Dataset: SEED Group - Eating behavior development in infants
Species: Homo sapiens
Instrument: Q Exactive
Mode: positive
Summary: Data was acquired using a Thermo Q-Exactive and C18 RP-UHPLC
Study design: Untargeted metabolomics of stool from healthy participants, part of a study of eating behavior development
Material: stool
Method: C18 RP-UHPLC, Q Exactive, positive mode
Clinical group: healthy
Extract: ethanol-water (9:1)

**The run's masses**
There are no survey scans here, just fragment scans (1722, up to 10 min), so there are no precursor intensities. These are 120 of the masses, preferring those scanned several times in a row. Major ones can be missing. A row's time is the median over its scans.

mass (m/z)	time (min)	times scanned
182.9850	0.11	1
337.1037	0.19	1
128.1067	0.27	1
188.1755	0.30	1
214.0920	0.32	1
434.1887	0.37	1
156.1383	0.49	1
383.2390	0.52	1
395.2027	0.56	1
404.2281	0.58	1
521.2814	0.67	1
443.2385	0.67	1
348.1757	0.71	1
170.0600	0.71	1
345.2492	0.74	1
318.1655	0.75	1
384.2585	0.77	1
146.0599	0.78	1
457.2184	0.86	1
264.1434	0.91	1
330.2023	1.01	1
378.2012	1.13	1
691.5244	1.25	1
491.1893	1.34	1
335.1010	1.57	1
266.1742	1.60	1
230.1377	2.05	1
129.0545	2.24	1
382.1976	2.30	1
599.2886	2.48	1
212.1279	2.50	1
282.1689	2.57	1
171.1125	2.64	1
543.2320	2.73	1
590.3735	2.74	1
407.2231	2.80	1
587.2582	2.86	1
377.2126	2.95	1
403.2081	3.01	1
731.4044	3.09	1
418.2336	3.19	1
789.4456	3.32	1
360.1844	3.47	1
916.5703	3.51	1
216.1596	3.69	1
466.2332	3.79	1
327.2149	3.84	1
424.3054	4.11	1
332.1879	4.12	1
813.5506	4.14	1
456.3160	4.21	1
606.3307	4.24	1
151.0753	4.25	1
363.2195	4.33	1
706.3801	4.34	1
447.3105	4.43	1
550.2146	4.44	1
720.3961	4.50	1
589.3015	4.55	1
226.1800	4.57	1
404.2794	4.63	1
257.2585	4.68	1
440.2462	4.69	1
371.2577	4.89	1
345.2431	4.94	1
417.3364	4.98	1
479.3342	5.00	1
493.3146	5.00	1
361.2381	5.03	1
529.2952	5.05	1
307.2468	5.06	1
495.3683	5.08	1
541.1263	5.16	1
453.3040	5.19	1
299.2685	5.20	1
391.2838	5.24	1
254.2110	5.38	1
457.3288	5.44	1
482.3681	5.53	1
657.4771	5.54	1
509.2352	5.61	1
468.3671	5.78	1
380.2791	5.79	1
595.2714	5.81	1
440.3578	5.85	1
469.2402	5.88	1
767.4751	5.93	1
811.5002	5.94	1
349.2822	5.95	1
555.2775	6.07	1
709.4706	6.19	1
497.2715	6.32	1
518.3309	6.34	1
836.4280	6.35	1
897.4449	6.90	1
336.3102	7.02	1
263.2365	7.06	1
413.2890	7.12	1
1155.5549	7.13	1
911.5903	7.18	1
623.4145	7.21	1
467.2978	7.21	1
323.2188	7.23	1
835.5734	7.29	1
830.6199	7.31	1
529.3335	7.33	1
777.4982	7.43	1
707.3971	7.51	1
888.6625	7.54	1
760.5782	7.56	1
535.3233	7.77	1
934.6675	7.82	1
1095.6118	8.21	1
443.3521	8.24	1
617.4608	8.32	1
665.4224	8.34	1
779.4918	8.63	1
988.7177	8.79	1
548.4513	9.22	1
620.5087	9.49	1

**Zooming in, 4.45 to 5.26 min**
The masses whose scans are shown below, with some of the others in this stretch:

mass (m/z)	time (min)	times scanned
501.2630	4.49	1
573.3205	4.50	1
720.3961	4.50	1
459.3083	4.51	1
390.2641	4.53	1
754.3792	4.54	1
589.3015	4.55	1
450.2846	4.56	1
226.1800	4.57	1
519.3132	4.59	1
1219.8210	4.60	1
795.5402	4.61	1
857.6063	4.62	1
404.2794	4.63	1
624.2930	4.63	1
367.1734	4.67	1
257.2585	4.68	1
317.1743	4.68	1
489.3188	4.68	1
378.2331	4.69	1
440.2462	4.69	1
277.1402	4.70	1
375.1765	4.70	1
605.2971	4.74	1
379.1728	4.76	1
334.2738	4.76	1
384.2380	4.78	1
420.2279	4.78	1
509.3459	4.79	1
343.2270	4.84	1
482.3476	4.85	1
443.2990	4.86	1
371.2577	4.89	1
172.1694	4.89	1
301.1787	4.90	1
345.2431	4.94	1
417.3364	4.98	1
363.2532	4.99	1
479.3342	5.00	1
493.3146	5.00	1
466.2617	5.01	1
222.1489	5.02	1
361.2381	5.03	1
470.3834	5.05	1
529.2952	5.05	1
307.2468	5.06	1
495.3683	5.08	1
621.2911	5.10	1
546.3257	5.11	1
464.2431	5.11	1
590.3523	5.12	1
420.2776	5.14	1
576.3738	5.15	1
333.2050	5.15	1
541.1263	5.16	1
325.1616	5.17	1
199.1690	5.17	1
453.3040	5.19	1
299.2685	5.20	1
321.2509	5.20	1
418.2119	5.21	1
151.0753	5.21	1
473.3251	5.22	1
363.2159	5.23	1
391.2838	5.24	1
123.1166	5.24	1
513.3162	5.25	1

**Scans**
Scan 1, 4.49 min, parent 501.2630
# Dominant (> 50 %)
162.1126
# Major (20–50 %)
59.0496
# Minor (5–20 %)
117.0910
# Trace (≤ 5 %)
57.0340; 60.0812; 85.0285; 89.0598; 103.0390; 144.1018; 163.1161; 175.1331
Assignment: By mass alone: 162.1126 C7H16NO3+, 117.0910 C6H13O2+, 59.0496 C3H7O+. Candidate ion formulas, none certain: C24H41N2O7S+, score 0.12.

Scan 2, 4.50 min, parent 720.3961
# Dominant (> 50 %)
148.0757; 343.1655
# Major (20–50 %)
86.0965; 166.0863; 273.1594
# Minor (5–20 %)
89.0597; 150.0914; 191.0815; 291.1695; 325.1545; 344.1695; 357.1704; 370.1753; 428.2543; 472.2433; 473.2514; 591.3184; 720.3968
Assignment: By mass alone: 150.0914 C9H12NO+, 89.0597 C4H9O2+, 86.0965 C5H12N+. Possible markers: 86.0965 (leucine or isoleucine immonium).

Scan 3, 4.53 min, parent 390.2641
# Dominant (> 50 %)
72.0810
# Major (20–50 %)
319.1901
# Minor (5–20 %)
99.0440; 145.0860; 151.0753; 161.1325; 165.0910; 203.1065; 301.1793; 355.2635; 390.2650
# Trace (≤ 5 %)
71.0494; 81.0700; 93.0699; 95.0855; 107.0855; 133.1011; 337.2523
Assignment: Candidate ion formulas, none certain: C23H36NO4+, score 0.58. Under C23H36NO4+: assigned ions: 319.1901 C19H27O4+, 301.1793 C19H25O3+, 203.1065 C13H15O2+, 165.0910 C10H13O2+, 161.1325 C12H17+, 151.0753 C9H11O2+, 145.0860 C7H13O3+, 107.0855 C8H11+, 99.0440 C5H7O2+, 95.0855 C7H11+, 93.0699 C7H9+, 81.0700 C6H9+, 72.0810 C4H10N+, 71.0494 C4H7O+. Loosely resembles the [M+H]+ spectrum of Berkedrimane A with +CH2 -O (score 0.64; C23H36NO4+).

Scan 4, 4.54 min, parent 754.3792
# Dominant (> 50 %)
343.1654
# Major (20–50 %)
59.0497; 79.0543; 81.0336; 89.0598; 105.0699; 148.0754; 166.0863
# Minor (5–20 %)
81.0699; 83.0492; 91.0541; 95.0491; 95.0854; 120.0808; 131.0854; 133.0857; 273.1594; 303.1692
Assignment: By mass alone: 131.0854 C10H11+, 120.0808 C8H10N+, 105.0699 C8H9+, 95.0854 C7H11+, 95.0491 C6H7O+, 91.0541 C7H7+, 89.0598 C4H9O2+, 83.0492 C5H7O+, 81.0699 C6H9+, 81.0336 C5H5O+, 79.0543 C6H7+, 59.0497 C3H7O+. Possible markers: 120.0808 (phenylalanine immonium), 91.0541 (benzyl or tropylium), 89.0598 (polyethylene glycol unit).

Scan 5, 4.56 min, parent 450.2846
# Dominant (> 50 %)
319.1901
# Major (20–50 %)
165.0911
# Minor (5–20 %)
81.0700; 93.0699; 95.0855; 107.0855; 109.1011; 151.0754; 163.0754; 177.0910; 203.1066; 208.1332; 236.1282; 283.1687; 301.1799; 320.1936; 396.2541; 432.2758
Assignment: The ion is C25H40NO6+.
Assigned peaks:
432.2758 C25H38NO5+ (loss of H2O)
396.2541 C25H34NO3+ (loss of 3 H2O)
319.1901 C19H27O4+
301.1799 C19H25O3+
236.1282 C13H18NO3+
208.1332 C12H18NO2+
203.1066 C13H15O2+
177.0910 C11H13O2+
165.0911 C10H13O2+
163.0754 C10H11O2+
151.0754 C9H11O2+
109.1011 C8H13+
107.0855 C8H11+
95.0855 C7H11+
93.0699 C7H9+
81.0700 C6H9+

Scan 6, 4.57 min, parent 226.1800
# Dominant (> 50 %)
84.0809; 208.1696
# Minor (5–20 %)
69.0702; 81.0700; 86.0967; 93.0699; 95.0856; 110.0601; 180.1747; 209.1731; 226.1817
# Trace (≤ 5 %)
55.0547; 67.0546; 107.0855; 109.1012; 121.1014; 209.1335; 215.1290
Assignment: The ion is C13H24NO2+.
Assigned peaks:
226.1817 precursor
208.1696 C13H22NO+ (loss of H2O)
180.1747 C12H22N+ (loss of CH2O2)
109.1012 C8H13+
107.0855 C8H11+
95.0856 C7H11+
93.0699 C7H9+
81.0700 C6H9+
69.0702 C5H9+
55.0547 C4H7+

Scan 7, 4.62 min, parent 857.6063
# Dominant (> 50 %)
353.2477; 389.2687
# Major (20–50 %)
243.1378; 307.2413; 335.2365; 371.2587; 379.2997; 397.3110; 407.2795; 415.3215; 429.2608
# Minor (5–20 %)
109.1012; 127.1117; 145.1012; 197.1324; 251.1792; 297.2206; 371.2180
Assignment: By mass alone: 145.1012 C11H13+, 127.1117 C8H15O+, 109.1012 C8H13+.

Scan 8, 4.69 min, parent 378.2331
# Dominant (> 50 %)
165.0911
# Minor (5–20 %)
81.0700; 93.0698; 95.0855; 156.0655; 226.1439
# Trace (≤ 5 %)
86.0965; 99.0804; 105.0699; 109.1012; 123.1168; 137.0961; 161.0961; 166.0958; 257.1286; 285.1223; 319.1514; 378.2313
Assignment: By mass alone: 156.0655 C7H10NO3+, 95.0855 C7H11+, 93.0698 C7H9+, 81.0700 C6H9+.

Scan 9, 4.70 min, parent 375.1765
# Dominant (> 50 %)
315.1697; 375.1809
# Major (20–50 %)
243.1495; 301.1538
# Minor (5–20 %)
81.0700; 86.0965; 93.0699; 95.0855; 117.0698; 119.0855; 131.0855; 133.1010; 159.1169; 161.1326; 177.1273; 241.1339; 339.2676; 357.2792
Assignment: By mass alone: 161.1326 C12H17+, 159.1169 C12H15+, 131.0855 C10H11+, 119.0855 C9H11+, 117.0698 C9H9+, 95.0855 C7H11+, 93.0699 C7H9+, 86.0965 C5H12N+, 81.0700 C6H9+. Possible markers: 86.0965 (leucine or isoleucine immonium).

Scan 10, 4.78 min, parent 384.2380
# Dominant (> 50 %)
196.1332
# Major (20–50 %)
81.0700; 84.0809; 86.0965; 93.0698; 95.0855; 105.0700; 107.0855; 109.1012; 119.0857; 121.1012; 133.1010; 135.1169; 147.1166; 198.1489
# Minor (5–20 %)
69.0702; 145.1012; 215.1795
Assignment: Tentative composition C20H34NO6+.
Assigned peaks:
215.1795 C16H23+
198.1489 C11H20NO2+
196.1332 C11H18NO2+
147.1166 C11H15+
145.1012 C11H13+
135.1169 C10H15+
121.1012 C9H13+
119.0857 C9H11+
109.1012 C8H13+
107.0855 C8H11+
105.0700 C8H9+
95.0855 C7H11+
93.0698 C7H9+
81.0700 C6H9+
69.0702 C5H9+

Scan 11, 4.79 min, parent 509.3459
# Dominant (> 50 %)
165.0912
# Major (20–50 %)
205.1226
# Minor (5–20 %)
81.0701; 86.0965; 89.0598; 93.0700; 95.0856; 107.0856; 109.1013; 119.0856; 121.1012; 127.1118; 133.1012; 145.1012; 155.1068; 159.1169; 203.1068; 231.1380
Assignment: By mass alone: 159.1169 C12H15+, 155.1068 C9H15O2+, 145.1012 C11H13+, 127.1118 C8H15O+, 121.1012 C9H13+, 119.0856 C9H11+, 109.1013 C8H13+, 107.0856 C8H11+, 95.0856 C7H11+, 93.0700 C7H9+, 89.0598 C4H9O2+, 86.0965 C5H12N+, 81.0701 C6H9+.

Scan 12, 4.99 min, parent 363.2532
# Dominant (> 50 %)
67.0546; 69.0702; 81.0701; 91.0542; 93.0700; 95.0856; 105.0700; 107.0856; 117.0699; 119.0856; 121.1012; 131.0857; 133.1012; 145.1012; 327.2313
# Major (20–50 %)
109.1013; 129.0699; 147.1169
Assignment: Losses from the precursor: 2 H2O to 327.2313. By mass alone: 147.1169 C11H15+, 145.1012 C11H13+, 131.0857 C10H11+, 129.0699 C10H9+, 121.1012 C9H13+, 119.0856 C9H11+, 117.0699 C9H9+, 109.1013 C8H13+, 107.0856 C8H11+, 105.0700 C8H9+, 95.0856 C7H11+, 93.0700 C7H9+, 91.0542 C7H7+, 81.0701 C6H9+, 69.0702 C5H9+, 67.0546 C5H7+. Possible markers: 91.0542 (benzyl or tropylium).

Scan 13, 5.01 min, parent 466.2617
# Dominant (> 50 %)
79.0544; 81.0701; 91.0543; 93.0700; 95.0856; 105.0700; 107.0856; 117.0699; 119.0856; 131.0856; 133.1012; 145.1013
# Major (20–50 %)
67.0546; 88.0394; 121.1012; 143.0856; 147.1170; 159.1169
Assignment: Candidate ion formulas, none certain: C25H40NO5S+, score 0.86. Under C25H40NO5S+: assigned ions: 159.1169 C12H15+, 147.1170 C11H15+, 145.1013 C11H13+, 143.0856 C11H11+, 131.0856 C10H11+, 121.1012 C9H13+, 119.0856 C9H11+, 117.0699 C9H9+, 107.0856 C8H11+, 105.0700 C8H9+, 95.0856 C7H11+, 93.0700 C7H9+, 91.0543 C7H7+, 88.0394 C3H6NO2+, 81.0701 C6H9+, 79.0544 C6H7+, 67.0546 C5H7+.

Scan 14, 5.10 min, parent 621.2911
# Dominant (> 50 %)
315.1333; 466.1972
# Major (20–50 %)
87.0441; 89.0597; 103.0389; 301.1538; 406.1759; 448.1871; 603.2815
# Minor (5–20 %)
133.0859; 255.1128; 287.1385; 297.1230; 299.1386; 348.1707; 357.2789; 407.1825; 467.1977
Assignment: C33H41N4O8+; most likely C33H40N4O8 as [M+H]+. No structure assigned. Likely class: Tetrapyrroles and derivatives.
Assigned peaks:
603.2815 C33H39N4O7+ (loss of H2O)
466.1972 C25H28N3O6+
448.1871 C25H26N3O5+
407.1825 C20H27N2O7+
406.1759 C23H24N3O4+
348.1707 C21H22N3O2+
315.1333 C17H19N2O4+
301.1538 C17H21N2O3+
299.1386 C17H19N2O3+
297.1230 C17H17N2O3+
287.1385 C16H19N2O3+
255.1128 C15H15N2O2+
103.0389 C4H7O3+
87.0441 C4H7O2+

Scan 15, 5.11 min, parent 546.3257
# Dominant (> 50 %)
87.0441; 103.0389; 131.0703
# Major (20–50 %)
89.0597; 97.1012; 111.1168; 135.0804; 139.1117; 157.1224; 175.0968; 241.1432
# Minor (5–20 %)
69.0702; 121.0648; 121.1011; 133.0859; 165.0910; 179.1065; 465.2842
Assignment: C27H48NO10+; most likely C27H44O10 as [M+NH4]+. No structure assigned.
Assigned peaks:
465.2842 C26H41O7+
241.1432 C13H21O4+
179.1065 C11H15O2+
175.0968 C8H15O4+
165.0910 C10H13O2+
157.1224 C9H17O2+
139.1117 C9H15O+
135.0804 C9H11O+
131.0703 C6H11O3+
121.1011 C9H13+
121.0648 C8H9O+
111.1168 C8H15+
103.0389 C4H7O3+
97.1012 C7H13+
89.0597 C4H9O2+
87.0441 C4H7O2+
69.0702 C5H9+

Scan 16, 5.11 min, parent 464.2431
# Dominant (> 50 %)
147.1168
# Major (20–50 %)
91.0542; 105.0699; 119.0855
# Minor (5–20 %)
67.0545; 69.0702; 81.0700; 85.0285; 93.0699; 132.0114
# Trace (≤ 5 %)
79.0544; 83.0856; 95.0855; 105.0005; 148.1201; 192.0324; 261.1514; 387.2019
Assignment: Tentative composition C23H39NNaO5S+. Another ion of the same compound would help confirm this.
Assigned peaks:
261.1514 C13H25O3S+
192.0324 C6H10NO4S+
147.1168 C11H15+
132.0114 C4H6NO2S+
119.0855 C9H11+
105.0699 C8H9+
93.0699 C7H9+
91.0542 C7H7+
85.0285 C4H5O2+
83.0856 C6H11+
81.0700 C6H9+
79.0544 C6H7+
69.0702 C5H9+
67.0545 C5H7+

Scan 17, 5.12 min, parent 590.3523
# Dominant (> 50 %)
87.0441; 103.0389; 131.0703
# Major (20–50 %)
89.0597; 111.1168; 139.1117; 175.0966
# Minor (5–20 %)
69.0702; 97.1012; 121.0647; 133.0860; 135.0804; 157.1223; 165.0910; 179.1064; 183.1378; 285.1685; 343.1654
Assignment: C29H52NO11+; most likely C29H48O11 as [M+NH4]+. No structure assigned.
Assigned peaks:
285.1685 C15H25O5+
183.1378 C11H19O2+
179.1064 C11H15O2+
175.0966 C8H15O4+
165.0910 C10H13O2+
157.1223 C9H17O2+
139.1117 C9H15O+
135.0804 C9H11O+
131.0703 C6H11O3+
121.0647 C8H9O+
111.1168 C8H15+
103.0389 C4H7O3+
97.1012 C7H13+
89.0597 C4H9O2+
87.0441 C4H7O2+
69.0702 C5H9+

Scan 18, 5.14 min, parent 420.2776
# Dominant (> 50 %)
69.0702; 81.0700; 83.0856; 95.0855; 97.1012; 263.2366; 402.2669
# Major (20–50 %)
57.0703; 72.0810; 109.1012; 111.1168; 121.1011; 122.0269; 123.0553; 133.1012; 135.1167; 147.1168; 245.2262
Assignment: C21H42NO5S+; most likely C21H41NO5S as [M+H]+. No structure assigned.
Assigned peaks:
402.2669 C21H40NO4S+ (loss of H2O)
263.2366 C18H31O+
245.2262 C18H29+
147.1168 C11H15+
135.1167 C10H15+
122.0269 C3H8NO2S+
121.1011 C9H13+
111.1168 C8H15+
109.1012 C8H13+
97.1012 C7H13+
95.0855 C7H11+
83.0856 C6H11+
81.0700 C6H9+
72.0810 C4H10N+
69.0702 C5H9+
57.0703 C4H9+

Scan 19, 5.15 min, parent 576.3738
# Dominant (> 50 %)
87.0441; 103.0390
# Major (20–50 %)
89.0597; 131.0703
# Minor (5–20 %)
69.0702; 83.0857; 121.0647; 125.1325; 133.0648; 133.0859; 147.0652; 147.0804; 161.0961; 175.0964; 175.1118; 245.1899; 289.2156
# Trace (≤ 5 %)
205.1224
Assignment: C29H54NO10+; most likely C29H50O10 as [M+NH4]+. No structure assigned.
Assigned peaks:
289.2156 C19H29O2+
245.1899 C17H25O+
205.1224 C13H17O2+
175.1118 C12H15O+
175.0964 C8H15O4+
161.0961 C11H13O+
147.0804 C10H11O+
147.0652 C6H11O4+
133.0648 C9H9O+
131.0703 C6H11O3+
125.1325 C9H17+
121.0647 C8H9O+
103.0390 C4H7O3+
89.0597 C4H9O2+
87.0441 C4H7O2+
83.0857 C6H11+
69.0702 C5H9+

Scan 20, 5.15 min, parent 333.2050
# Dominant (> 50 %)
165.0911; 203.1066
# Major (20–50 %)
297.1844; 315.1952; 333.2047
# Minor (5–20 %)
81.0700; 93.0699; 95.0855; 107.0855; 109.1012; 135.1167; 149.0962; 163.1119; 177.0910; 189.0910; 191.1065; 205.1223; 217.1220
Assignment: The ion is C20H29O4+.
Assigned peaks:
333.2047 precursor
315.1952 C20H27O3+ (loss of H2O)
297.1844 C20H25O2+ (loss of 2 H2O)
217.1220 C14H17O2+
205.1223 C13H17O2+
203.1066 C13H15O2+
191.1065 C12H15O2+
189.0910 C12H13O2+
177.0910 C11H13O2+
165.0911 C10H13O2+
163.1119 C11H15O+
149.0962 C10H13O+
135.1167 C10H15+
109.1012 C8H13+
107.0855 C8H11+
95.0855 C7H11+
93.0699 C7H9+
81.0700 C6H9+

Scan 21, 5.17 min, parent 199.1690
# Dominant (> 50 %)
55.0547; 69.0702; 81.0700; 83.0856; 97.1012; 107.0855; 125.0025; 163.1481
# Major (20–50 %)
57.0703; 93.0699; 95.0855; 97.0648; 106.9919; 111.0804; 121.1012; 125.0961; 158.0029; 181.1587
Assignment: Putatively 12-Hydroxy lauric acid (C12H24O3, [M+H-H2O]+): C(CO)CCCCCCCCCC(=O)O In shorthand, FA 12:0;O. Ambiguous: 3-hydroxylauric acid fits too. Compound class: Organic acids and derivatives > Hydroxy acids and derivatives.
Assigned peaks:
181.1587 C12H21O+ (loss of H2O)
163.1481 C12H19+ (loss of 2 H2O)
125.0961 C8H13O+ (loss of C4H10O)
121.1012 C9H13+
111.0804 C7H11O+ (loss of C5H12O)
107.0855 C8H11+
97.1012 C7H13+
97.0648 C6H9O+
95.0855 C7H11+
93.0699 C7H9+
83.0856 C6H11+
81.0700 C6H9+
69.0702 C5H9+
57.0703 C4H9+
55.0547 C4H7+

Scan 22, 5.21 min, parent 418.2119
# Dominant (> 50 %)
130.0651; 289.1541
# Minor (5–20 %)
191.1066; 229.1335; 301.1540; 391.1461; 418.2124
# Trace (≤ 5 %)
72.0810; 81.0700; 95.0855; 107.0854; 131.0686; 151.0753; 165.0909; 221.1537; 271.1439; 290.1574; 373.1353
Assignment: C25H28N3O3+; most likely C25H27N3O3 as [M+H]+. No structure assigned.
Assigned peaks:
418.2124 precursor
301.1540 C17H21N2O3+
289.1541 C16H21N2O3+
229.1335 C14H17N2O+
191.1066 C12H15O2+
151.0753 C9H11O2+
130.0651 C9H8N+

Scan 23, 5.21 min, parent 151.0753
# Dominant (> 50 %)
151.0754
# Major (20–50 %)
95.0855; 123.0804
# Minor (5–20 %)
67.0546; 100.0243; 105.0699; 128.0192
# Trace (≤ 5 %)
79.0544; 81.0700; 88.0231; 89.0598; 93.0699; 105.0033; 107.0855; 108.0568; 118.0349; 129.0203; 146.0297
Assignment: The ion is C9H11O2+.
Assigned peaks:
151.0754 precursor
123.0804 C8H11O+ (loss of CO)
107.0855 C8H11+ (loss of CO2)
105.0699 C8H9+ (loss of CH2O2)
95.0855 C7H11+ (loss of C2O2)
93.0699 C7H9+ (loss of C2H2O2)
81.0700 C6H9+ (loss of C3H2O2)
79.0544 C6H7+ (loss of C3H4O2)
67.0546 C5H7+ (loss of C4H4O2)

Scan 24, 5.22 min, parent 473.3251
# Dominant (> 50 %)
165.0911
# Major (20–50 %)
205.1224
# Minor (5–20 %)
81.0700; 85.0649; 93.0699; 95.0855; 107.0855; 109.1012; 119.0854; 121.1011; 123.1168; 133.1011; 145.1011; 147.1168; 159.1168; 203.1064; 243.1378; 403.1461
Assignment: The ion is C29H45O5+. Likely class: Prenol lipids.
Candidates for C29H44O5 [M+H]+, with the chance of each:
COc1cc(C)c(OC)c(CC=C(C)CC(O)C=C(C)CCCC(C)C(=O)CC2OC2(C)C)c1: 0.05
COc1cc(C)c(OC)c(CC=C(C)CC(=O)C=C(C)CCCC(C)C(=O)CCC(C)(C)O)c1: 0.04
COc1cc(C)c(OC)c(CC=C(C)CC(O)C=C(C)CCC=C(C)C2CC(O)C(C)(C)O2)c1: 0.04
COc1cc(C)c(OC)c(CC=C(C)CC(=O)CC2(C)CCCC2(C)C(=O)CCC(C)(C)O)c1: 0.03
COc1cc(C)c(OC)c(CC=C(C)CC(=O)C=C(C)CCC=C(C)CCC(O)C(C)(C)O)c1: 0.03
none of these: 0.81
Assigned peaks:
243.1378 C16H19O2+
205.1224 C13H17O2+
203.1064 C13H15O2+
165.0911 C10H13O2+
159.1168 C12H15+
147.1168 C11H15+
145.1011 C11H13+
123.1168 C9H15+
121.1011 C9H13+
119.0854 C9H11+
109.1012 C8H13+
107.0855 C8H11+
95.0855 C7H11+
93.0699 C7H9+
85.0649 C5H9O+
81.0700 C6H9+

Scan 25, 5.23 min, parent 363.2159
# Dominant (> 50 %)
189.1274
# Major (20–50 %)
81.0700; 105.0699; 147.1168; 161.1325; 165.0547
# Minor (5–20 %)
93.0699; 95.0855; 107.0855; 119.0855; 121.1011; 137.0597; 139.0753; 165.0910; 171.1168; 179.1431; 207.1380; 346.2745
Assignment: C21H31O5+; most likely C21H30O5 as [M+H]+. No structure assigned.
Assigned peaks:
207.1380 C13H19O2+
189.1274 C13H17O+
179.1431 C12H19O+
171.1168 C13H15+
165.0910 C10H13O2+
165.0547 C9H9O3+
161.1325 C12H17+
147.1168 C11H15+
139.0753 C8H11O2+
137.0597 C8H9O2+
121.1011 C9H13+
119.0855 C9H11+
107.0855 C8H11+
105.0699 C8H9+
95.0855 C7H11+
93.0699 C7H9+
81.0700 C6H9+

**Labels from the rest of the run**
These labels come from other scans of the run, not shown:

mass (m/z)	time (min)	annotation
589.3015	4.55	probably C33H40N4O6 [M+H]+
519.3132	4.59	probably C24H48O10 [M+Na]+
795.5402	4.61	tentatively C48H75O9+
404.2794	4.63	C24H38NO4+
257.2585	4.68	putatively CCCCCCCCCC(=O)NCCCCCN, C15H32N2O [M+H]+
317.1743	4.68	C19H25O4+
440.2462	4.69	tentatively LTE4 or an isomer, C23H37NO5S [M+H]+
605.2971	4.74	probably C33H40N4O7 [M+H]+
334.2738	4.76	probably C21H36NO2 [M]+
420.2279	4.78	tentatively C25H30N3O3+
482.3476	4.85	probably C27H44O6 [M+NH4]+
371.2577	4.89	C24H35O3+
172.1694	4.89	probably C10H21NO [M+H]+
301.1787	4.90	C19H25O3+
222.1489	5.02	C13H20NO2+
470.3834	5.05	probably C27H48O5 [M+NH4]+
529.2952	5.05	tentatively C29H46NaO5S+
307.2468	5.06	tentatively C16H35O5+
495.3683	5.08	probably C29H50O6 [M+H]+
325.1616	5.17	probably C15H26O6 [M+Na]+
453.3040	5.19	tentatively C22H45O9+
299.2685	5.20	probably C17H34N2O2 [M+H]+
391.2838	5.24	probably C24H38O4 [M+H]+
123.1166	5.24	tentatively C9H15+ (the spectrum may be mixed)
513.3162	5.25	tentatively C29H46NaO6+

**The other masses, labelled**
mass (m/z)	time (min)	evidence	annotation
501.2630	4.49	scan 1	not assigned
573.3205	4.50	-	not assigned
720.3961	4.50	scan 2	not assigned
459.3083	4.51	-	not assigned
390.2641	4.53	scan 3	not assigned
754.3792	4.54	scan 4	not assigned
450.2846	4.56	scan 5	C25H40NO6+
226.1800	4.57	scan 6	C13H24NO2+
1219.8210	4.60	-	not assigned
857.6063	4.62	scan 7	not assigned
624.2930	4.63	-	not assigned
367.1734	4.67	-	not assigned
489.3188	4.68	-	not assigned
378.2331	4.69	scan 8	not assigned
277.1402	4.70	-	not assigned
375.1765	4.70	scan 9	not assigned
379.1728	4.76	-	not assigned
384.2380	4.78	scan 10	tentatively C20H34NO6+
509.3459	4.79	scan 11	not assigned
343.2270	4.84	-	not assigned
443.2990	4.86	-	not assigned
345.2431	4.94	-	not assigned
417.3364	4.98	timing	probably [M+H-2H2O]+ of the molecule that gives 470.3834 (C27H48O5)
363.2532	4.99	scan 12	not assigned
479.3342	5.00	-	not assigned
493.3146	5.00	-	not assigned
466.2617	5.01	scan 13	not assigned
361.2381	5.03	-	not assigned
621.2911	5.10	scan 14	probably C33H40N4O8 [M+H]+
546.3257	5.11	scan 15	probably C27H44O10 [M+NH4]+
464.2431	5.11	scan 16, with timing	tentatively C23H39NNaO5S+, though it may just be [M+2Na-H]+ of the molecule that gives 420.2776 (C21H41NO5S)
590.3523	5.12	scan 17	probably C29H48O11 [M+NH4]+
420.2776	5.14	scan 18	probably C21H41NO5S [M+H]+
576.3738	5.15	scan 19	probably C29H50O10 [M+NH4]+
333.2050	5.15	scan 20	C20H29O4+
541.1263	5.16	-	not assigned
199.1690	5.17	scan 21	putatively 12-Hydroxy lauric acid or an isomer, C12H24O3 [M+H-H2O]+
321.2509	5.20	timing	probably [M+Na]+ of the molecule that gives 299.2685 (C17H34N2O2)
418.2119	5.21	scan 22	probably C25H27N3O3 [M+H]+
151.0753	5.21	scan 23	C9H11O2+
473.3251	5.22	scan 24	C29H45O5+
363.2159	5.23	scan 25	probably C21H30O5 [M+H]+

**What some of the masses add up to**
- At 5.05 min, 2 masses probably come from one molecule, C27H48O5: 470.3834 [M+NH4]+ and 417.3364 [M+H-2H2O]+.
- At 5.20 min, 2 masses probably come from one molecule, C17H34N2O2: 299.2685 [M+H]+ and 321.2509 [M+Na]+.